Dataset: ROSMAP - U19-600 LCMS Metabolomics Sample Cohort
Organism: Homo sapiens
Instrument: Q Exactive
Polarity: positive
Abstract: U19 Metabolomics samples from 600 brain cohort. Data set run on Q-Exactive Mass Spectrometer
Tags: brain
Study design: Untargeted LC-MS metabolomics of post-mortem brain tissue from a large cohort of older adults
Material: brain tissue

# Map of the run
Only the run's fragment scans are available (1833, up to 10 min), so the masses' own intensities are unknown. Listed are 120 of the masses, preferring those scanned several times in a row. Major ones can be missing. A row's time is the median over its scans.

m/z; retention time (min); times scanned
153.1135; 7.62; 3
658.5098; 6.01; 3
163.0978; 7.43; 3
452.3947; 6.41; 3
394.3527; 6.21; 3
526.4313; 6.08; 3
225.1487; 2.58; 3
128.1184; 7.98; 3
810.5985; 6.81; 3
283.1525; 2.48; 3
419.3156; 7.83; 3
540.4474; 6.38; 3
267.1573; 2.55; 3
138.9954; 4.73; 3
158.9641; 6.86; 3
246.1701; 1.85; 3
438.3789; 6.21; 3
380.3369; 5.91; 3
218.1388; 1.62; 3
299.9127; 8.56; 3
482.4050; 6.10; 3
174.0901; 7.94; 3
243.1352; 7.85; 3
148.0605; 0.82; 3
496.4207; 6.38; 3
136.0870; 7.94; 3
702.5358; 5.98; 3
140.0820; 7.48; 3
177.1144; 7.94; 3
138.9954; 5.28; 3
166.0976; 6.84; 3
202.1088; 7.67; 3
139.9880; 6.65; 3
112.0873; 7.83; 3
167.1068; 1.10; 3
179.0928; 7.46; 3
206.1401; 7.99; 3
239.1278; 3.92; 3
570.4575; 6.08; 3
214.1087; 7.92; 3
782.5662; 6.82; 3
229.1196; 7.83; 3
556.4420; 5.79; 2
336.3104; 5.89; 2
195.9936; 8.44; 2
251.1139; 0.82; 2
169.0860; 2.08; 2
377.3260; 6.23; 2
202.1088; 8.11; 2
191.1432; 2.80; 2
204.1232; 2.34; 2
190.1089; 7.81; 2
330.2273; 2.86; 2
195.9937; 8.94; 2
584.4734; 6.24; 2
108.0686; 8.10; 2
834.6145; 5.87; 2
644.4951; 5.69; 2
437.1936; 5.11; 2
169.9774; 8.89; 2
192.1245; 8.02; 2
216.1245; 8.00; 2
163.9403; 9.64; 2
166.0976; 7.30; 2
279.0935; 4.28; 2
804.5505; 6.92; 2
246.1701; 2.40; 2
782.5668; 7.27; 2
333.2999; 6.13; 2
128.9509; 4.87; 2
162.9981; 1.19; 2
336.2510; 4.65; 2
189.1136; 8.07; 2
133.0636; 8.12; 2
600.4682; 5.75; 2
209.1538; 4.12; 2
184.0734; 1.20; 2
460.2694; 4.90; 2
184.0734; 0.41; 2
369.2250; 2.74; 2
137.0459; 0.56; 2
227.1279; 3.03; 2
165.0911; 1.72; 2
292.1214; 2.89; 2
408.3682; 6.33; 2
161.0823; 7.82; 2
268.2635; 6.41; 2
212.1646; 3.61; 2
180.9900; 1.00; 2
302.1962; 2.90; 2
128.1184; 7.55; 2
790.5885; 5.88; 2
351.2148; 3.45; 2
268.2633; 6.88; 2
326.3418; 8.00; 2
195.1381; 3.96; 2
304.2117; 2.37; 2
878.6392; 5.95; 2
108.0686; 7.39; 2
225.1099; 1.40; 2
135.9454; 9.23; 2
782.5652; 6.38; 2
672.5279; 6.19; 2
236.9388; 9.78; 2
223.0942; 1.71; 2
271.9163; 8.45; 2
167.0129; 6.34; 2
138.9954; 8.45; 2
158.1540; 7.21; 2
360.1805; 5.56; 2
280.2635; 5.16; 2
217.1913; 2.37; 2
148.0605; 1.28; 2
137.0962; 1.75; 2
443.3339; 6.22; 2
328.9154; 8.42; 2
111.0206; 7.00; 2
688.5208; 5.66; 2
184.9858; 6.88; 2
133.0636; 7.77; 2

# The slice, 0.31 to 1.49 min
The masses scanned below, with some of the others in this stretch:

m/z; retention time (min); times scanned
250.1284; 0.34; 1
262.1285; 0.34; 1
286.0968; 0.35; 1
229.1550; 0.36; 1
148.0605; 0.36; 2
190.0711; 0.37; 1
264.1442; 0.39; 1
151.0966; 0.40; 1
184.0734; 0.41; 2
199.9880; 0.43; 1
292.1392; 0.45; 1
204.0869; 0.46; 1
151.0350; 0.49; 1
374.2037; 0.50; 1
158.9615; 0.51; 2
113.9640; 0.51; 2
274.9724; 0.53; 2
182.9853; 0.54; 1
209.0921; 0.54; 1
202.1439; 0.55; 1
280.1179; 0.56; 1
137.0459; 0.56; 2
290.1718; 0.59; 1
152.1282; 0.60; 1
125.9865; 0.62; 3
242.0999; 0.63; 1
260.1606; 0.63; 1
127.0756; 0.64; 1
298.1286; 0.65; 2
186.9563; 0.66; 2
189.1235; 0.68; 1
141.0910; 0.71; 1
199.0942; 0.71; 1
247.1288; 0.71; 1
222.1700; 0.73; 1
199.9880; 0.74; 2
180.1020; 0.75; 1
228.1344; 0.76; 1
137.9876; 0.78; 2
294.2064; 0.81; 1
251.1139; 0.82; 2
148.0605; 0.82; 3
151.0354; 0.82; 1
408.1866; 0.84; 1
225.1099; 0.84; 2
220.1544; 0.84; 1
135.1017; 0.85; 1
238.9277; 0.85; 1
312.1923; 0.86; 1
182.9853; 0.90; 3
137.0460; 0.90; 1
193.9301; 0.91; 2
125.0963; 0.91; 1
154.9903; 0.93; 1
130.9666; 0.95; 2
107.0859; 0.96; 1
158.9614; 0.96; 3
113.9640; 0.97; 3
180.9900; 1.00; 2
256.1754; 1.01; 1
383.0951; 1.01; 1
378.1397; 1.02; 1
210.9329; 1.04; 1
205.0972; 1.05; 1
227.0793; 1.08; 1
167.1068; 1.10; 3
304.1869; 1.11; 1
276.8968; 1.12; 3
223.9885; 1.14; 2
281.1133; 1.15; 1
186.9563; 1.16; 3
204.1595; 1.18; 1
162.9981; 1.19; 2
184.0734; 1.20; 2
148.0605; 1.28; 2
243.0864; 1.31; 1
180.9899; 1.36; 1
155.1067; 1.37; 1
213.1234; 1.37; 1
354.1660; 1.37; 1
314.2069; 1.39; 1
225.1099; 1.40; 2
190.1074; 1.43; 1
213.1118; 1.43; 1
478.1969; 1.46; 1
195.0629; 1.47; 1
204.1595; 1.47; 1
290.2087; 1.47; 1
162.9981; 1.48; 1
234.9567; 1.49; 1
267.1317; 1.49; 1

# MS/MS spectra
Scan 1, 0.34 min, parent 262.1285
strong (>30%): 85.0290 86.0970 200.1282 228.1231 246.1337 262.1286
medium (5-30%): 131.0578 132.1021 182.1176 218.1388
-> [M+H]+ of CAR 4:1;O2, C11H19NO6 (rule-based lipid annotation).
Peak formulas, by exact mass:
- 85.0290 C4H5O2+
- 86.0970 C5H12N+
- 132.1021 C6H14NO2+
- 182.1176 C10H16NO2+
- 200.1282 C10H18NO3+
- 218.1388 C10H20NO4+
- 262.1286 precursor

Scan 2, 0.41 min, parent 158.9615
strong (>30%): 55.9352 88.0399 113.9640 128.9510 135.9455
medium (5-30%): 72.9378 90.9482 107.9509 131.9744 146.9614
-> Likely salt cluster ion. Confidence 0.80.

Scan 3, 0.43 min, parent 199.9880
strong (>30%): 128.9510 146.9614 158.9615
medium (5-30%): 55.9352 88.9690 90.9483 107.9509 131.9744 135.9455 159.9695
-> Likely inorganic or metal-containing ion. Confidence 0.80.

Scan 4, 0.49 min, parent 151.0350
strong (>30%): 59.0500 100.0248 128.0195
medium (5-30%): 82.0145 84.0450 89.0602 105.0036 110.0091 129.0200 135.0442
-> Probably not a sample metabolite as such: magnesium adduct ion, MgC5H7N2O2+. This scan alone may not settle the call. Confidence 0.77.

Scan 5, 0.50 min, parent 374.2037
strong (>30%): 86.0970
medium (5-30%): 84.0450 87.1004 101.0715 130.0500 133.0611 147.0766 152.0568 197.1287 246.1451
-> C15H28N5O6+; most likely C15H27N5O6 as [M+H]+. No structure assigned. Confidence 0.95.
Peak formulas, by exact mass:
- 84.0450 C4H6NO+
- 86.0970 C5H12N+
- 101.0715 C4H9N2O+
- 130.0500 C5H8NO3+
- 133.0611 C4H9N2O3+
- 147.0766 C5H11N2O3+
- 152.0568 C5H6N5O+
- 197.1287 C10H17N2O2+
- 246.1451 C10H20N3O4+

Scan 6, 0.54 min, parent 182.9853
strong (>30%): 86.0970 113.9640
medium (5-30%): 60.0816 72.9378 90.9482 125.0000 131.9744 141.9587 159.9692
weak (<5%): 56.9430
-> Likely inorganic or metal-containing ion. Confidence 0.80.

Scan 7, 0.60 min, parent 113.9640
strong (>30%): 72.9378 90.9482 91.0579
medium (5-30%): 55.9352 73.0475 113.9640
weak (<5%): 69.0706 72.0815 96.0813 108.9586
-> Probably not a sample metabolite as such: iron adduct ion, FeC2H4NO+. Confidence 0.97.

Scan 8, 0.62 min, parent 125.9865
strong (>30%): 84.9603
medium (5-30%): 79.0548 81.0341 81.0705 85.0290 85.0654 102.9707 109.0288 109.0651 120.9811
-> Probably not a sample metabolite as such: calcium adduct ion, CaC3H4NO2+. Confidence 0.65.

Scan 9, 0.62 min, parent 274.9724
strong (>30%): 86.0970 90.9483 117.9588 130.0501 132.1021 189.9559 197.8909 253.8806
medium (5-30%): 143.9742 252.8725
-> Likely inorganic or metal-containing ion. Confidence 0.80.

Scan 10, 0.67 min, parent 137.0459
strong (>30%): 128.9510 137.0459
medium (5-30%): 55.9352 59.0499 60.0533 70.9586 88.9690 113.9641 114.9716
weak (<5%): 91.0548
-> Ion formula probably C5H5N4O+. This scan alone may not settle the call. Some main peaks are unassigned, so the spectrum may be mixed.

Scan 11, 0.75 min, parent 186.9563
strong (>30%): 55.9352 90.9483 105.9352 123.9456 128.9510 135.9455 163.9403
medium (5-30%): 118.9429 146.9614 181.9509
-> Likely inorganic or metal-containing ion. Confidence 0.80.

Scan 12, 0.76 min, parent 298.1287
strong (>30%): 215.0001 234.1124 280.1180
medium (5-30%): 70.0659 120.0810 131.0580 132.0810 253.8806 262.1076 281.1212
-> C14H20NO6+; most likely C14H19NO6 as [M+H]+. No structure assigned. Confidence 0.85.
Possible structures for C14H19NO6 [M+H]+ (probability):
- O=C(O)C(Cc1ccccc1)NCC1(O)OCC(O)C1O: 0.13
- O=C(O)C(Cc1ccccc1)NCC(=O)C(O)C(O)CO: 0.06
- not listed: 0.81
Peak formulas, by exact mass:
- 70.0659 C4H8N+
- 120.0810 C8H10N+
- 132.0810 C9H10N+
- 234.1124 C13H16NO3+
- 262.1076 C14H16NO4+
- 280.1180 C14H18NO5+

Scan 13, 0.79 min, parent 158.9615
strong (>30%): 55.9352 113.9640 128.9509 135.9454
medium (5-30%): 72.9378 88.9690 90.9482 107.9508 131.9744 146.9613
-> Likely salt cluster ion. Confidence 0.80.

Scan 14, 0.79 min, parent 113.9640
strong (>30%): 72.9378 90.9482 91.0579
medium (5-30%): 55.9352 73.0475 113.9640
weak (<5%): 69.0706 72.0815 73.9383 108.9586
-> Probably not a sample metabolite as such: iron adduct ion, FeC2H4NO+. Confidence 0.97.

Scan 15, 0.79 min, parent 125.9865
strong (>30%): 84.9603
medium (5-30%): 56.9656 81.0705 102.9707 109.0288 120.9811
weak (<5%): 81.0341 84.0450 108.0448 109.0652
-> Probably not a sample metabolite as such: calcium adduct ion, CaC3H4NO2+. Confidence 0.65.

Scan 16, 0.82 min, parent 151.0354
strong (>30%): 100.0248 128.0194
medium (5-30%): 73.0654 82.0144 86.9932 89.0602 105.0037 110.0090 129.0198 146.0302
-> Probably not a sample metabolite as such: magnesium adduct ion, MgC5H7N2O2+. Confidence 0.79.

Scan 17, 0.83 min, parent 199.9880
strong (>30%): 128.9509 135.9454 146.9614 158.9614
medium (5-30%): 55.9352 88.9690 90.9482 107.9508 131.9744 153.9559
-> Likely inorganic or metal-containing ion. Confidence 0.80.

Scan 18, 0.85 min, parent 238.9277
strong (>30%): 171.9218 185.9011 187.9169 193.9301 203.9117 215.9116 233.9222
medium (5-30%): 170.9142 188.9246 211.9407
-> Likely inorganic or metal-containing ion. Confidence 0.80.

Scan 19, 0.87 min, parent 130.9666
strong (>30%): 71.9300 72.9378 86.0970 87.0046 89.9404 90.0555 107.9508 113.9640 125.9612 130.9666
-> Probably not a sample metabolite as such: iron adduct ion, FeC2H5NO2+. Confidence 0.97.

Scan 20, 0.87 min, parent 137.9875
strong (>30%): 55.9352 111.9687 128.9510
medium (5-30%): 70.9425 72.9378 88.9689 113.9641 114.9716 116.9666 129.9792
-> Likely inorganic or metal-containing ion. Confidence 0.80.

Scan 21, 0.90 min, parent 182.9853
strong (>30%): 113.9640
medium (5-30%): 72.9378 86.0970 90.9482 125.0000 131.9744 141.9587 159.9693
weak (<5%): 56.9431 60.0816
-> Likely inorganic or metal-containing ion. Confidence 0.80.

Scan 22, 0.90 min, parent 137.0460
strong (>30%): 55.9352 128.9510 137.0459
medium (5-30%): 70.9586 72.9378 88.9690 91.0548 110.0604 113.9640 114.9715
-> Ion formula probably C5H5N4O+. This scan alone may not settle the call. Some main peaks are unassigned, so the spectrum may be mixed.

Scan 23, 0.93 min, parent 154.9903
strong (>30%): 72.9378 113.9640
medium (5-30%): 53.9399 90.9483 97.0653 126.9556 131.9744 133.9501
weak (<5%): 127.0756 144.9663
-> Likely inorganic or metal-containing ion. Confidence 0.80.

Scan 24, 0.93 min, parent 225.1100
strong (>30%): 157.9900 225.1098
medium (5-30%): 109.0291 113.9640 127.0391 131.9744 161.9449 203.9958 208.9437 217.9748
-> Ion formula C10H18NaO4+; adduct and structure open. This ion alone may not settle the call.

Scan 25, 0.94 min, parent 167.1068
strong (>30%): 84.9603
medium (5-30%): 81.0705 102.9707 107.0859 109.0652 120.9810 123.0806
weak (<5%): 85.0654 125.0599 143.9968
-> C10H15O2+; most likely C10H14O2 as [M+H]+. No structure assigned. Some main peaks are unassigned, so the spectrum may be mixed.

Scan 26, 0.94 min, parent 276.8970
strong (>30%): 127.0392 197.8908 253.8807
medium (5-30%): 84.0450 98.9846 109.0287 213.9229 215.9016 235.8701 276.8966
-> Likely inorganic or metal-containing ion. Confidence 0.80.

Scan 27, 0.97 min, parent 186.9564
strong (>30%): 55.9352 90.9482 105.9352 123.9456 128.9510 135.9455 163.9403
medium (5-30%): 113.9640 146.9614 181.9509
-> Likely inorganic or metal-containing ion. Confidence 0.80.

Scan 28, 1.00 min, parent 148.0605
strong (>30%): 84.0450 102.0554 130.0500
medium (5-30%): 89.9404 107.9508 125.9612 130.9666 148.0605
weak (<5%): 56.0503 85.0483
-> [M+H]+ of C5H9NO4, probably glutamic acid, NC(CCC(=O)O)C(=O)O. This scan alone may not settle the call. Confidence 0.88.
Possible structures for C5H9NO4 [M+H]+ (probability):
- glutamic acid, NC(CCC(=O)O)C(=O)O: 0.88
- not listed: 0.12
Peak formulas, by exact mass:
- 84.0450 C4H6NO+
- 102.0554 C4H8NO2+
- 130.0500 C5H8NO3+
- 148.0605 precursor

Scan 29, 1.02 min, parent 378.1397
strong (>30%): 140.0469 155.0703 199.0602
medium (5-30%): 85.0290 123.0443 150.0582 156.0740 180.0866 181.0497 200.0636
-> Ion formula C15H24NO10+; adduct and structure open. Confidence 1.00.
Peak formulas, by exact mass:
- 85.0290 C4H5O2+
- 123.0443 C7H7O2+
- 140.0469 C7H8O3+•
- 155.0703 C8H11O3+
- 180.0866 C6H14NO5+
- 181.0497 C9H9O4+
- 199.0602 C9H11O5+

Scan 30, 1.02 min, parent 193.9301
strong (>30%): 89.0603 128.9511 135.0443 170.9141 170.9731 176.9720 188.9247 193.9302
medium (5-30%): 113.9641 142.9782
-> Likely inorganic or metal-containing ion. Confidence 0.80.

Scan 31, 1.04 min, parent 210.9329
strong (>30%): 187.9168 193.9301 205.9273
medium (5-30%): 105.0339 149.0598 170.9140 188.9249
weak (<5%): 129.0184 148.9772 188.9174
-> Likely inorganic or metal-containing ion. Confidence 0.80.

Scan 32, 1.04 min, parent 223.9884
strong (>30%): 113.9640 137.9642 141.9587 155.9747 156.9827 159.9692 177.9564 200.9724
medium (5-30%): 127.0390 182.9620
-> Likely inorganic or metal-containing ion. Confidence 0.80.

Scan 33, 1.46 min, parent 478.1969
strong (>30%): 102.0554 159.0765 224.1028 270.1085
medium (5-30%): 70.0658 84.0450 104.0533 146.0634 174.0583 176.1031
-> C18H32N5O8S+; most likely C18H31N5O8S as [M+H]+. No structure assigned. Confidence 0.98.
Possible structures for C18H31N5O8S [M+H]+ (probability):
- CSCCC(NC(C)=O)C(=O)NC(CCC(=O)O)C(=O)NC(CCCNC(N)=O)C(=O)O (in silico): 0.14
- not listed: 0.86
Peak formulas, by exact mass:
- 70.0658 C4H8N+
- 84.0450 C4H6NO+
- 102.0554 C4H8NO2+
- 104.0533 C4H10NS+
- 146.0634 C6H12NOS+
- 159.0765 C6H11N2O3+
- 174.0583 C7H12NO2S+
- 176.1031 C6H14N3O3+
- 224.1028 C10H14N3O3+
- 270.1085 C11H16N3O5+

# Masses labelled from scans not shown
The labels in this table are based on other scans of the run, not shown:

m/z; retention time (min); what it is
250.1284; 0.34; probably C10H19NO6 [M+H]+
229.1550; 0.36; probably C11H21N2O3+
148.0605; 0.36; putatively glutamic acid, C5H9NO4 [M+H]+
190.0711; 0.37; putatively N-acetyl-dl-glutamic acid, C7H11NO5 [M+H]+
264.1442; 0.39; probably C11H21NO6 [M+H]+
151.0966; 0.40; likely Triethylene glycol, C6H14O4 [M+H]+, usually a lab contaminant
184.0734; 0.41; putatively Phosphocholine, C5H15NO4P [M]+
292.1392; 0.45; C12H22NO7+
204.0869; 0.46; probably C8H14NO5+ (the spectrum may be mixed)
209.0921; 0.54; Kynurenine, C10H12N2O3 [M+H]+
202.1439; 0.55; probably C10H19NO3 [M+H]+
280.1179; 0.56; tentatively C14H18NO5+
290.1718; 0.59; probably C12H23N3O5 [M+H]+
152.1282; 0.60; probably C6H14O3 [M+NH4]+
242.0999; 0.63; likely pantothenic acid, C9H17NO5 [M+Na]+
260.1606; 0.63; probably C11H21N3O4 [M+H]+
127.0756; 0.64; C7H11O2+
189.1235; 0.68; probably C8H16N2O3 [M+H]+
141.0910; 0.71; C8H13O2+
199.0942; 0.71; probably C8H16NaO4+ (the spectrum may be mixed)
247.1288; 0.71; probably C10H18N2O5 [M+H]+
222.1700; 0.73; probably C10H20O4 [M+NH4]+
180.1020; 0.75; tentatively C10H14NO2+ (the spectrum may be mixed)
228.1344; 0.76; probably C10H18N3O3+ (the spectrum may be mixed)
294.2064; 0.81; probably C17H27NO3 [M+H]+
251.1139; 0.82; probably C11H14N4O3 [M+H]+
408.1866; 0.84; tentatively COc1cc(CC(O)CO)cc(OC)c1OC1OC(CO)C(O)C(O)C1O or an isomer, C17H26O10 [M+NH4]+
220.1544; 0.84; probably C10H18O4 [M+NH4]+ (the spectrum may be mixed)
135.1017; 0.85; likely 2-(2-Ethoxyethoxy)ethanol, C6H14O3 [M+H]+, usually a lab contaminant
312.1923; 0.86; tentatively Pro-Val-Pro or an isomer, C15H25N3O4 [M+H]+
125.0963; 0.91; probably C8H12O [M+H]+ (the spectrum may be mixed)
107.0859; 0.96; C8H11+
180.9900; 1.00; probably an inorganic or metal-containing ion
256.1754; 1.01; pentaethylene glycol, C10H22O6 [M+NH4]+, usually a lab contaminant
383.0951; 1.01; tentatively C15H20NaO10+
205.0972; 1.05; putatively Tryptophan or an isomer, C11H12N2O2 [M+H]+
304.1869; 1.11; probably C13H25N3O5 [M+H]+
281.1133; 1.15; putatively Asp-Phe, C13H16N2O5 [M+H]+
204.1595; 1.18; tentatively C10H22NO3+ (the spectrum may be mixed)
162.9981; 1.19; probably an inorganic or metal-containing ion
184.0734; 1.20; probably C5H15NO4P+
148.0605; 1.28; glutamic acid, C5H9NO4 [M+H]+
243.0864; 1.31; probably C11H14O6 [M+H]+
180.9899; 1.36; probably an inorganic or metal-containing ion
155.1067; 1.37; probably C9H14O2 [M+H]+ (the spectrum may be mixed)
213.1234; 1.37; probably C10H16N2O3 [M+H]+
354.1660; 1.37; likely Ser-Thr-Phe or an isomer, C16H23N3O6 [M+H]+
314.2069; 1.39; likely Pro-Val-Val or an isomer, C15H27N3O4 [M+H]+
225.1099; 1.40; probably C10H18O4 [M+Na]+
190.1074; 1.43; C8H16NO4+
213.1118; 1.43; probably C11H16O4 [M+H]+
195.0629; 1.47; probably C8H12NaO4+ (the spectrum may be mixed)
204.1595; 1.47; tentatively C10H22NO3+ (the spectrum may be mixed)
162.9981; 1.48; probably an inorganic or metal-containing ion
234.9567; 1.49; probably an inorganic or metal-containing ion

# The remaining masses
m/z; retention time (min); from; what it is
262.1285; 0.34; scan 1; CAR 4:1;O2, C11H19NO6 [M+H]+
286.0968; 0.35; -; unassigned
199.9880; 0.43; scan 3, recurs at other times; probably an inorganic or metal-containing ion (perhaps background, or a peak's tail)
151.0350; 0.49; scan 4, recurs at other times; probably a magnesium adduct ion (perhaps background, or a peak's tail)
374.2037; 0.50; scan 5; probably C15H27N5O6 [M+H]+
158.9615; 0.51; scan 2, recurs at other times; probably a salt cluster ion (perhaps background, or a peak's tail)
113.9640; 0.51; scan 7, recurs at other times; probably an iron adduct ion (perhaps background, or a peak's tail)
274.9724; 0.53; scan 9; probably an inorganic or metal-containing ion
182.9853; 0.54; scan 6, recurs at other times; probably an inorganic or metal-containing ion (perhaps background, or a peak's tail)
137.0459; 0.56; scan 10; tentatively C5H5N4O+ (the spectrum may be mixed)
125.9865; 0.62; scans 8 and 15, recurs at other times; probably a calcium adduct ion (perhaps background, or a peak's tail)
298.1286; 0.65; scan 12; probably C14H19NO6 [M+H]+
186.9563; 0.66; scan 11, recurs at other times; probably an inorganic or metal-containing ion (perhaps background, or a peak's tail)
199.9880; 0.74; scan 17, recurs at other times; probably an inorganic or metal-containing ion (perhaps background, or a peak's tail)
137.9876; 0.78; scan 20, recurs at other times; probably an inorganic or metal-containing ion (perhaps background, or a peak's tail)
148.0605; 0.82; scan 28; likely glutamic acid, C5H9NO4 [M+H]+
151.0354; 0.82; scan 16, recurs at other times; probably a magnesium adduct ion (perhaps background, or a peak's tail)
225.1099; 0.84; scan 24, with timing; probably [M+Na]+ of the molecule that gives 220.1544 (C10H18O4)
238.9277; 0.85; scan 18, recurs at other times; probably an inorganic or metal-containing ion (perhaps background, or a peak's tail)
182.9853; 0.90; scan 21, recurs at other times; probably an inorganic or metal-containing ion (perhaps background, or a peak's tail)
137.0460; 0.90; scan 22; tentatively C5H5N4O+ (the spectrum may be mixed)
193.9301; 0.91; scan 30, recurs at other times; probably an inorganic or metal-containing ion (perhaps background, or a peak's tail)
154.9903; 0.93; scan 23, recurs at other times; probably an inorganic or metal-containing ion (perhaps background, or a peak's tail)
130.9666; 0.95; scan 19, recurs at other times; probably an iron adduct ion (perhaps background, or a peak's tail)
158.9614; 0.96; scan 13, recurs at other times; probably a salt cluster ion (perhaps background, or a peak's tail)
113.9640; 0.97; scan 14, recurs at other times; probably an iron adduct ion (perhaps background, or a peak's tail)
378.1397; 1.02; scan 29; C15H24NO10+
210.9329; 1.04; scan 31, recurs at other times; probably an inorganic or metal-containing ion (perhaps background, or a peak's tail)
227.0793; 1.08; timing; probably [M+Na]+ of the molecule that gives 205.0972 (putatively Tryptophan or an isomer)
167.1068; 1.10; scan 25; probably C10H14O2 [M+H]+ (the spectrum may be mixed)
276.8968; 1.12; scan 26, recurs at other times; probably an inorganic or metal-containing ion (perhaps background, or a peak's tail)
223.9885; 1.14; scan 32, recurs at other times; probably an inorganic or metal-containing ion (perhaps background, or a peak's tail)
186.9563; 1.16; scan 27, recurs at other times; probably an inorganic or metal-containing ion (perhaps background, or a peak's tail)
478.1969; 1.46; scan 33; probably C18H31N5O8S [M+H]+
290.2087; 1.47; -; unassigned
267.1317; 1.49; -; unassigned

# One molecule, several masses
- At 0.84 min, 2 masses probably come from one molecule, C10H18O4: 220.1544 [M+NH4]+ and 225.1099 [M+Na]+.
- At 1.05 min, 2 masses probably come from one molecule, putatively Tryptophan or an isomer (C11H12N2O2): 205.0972 [M+H]+ and 227.0793 [M+Na]+.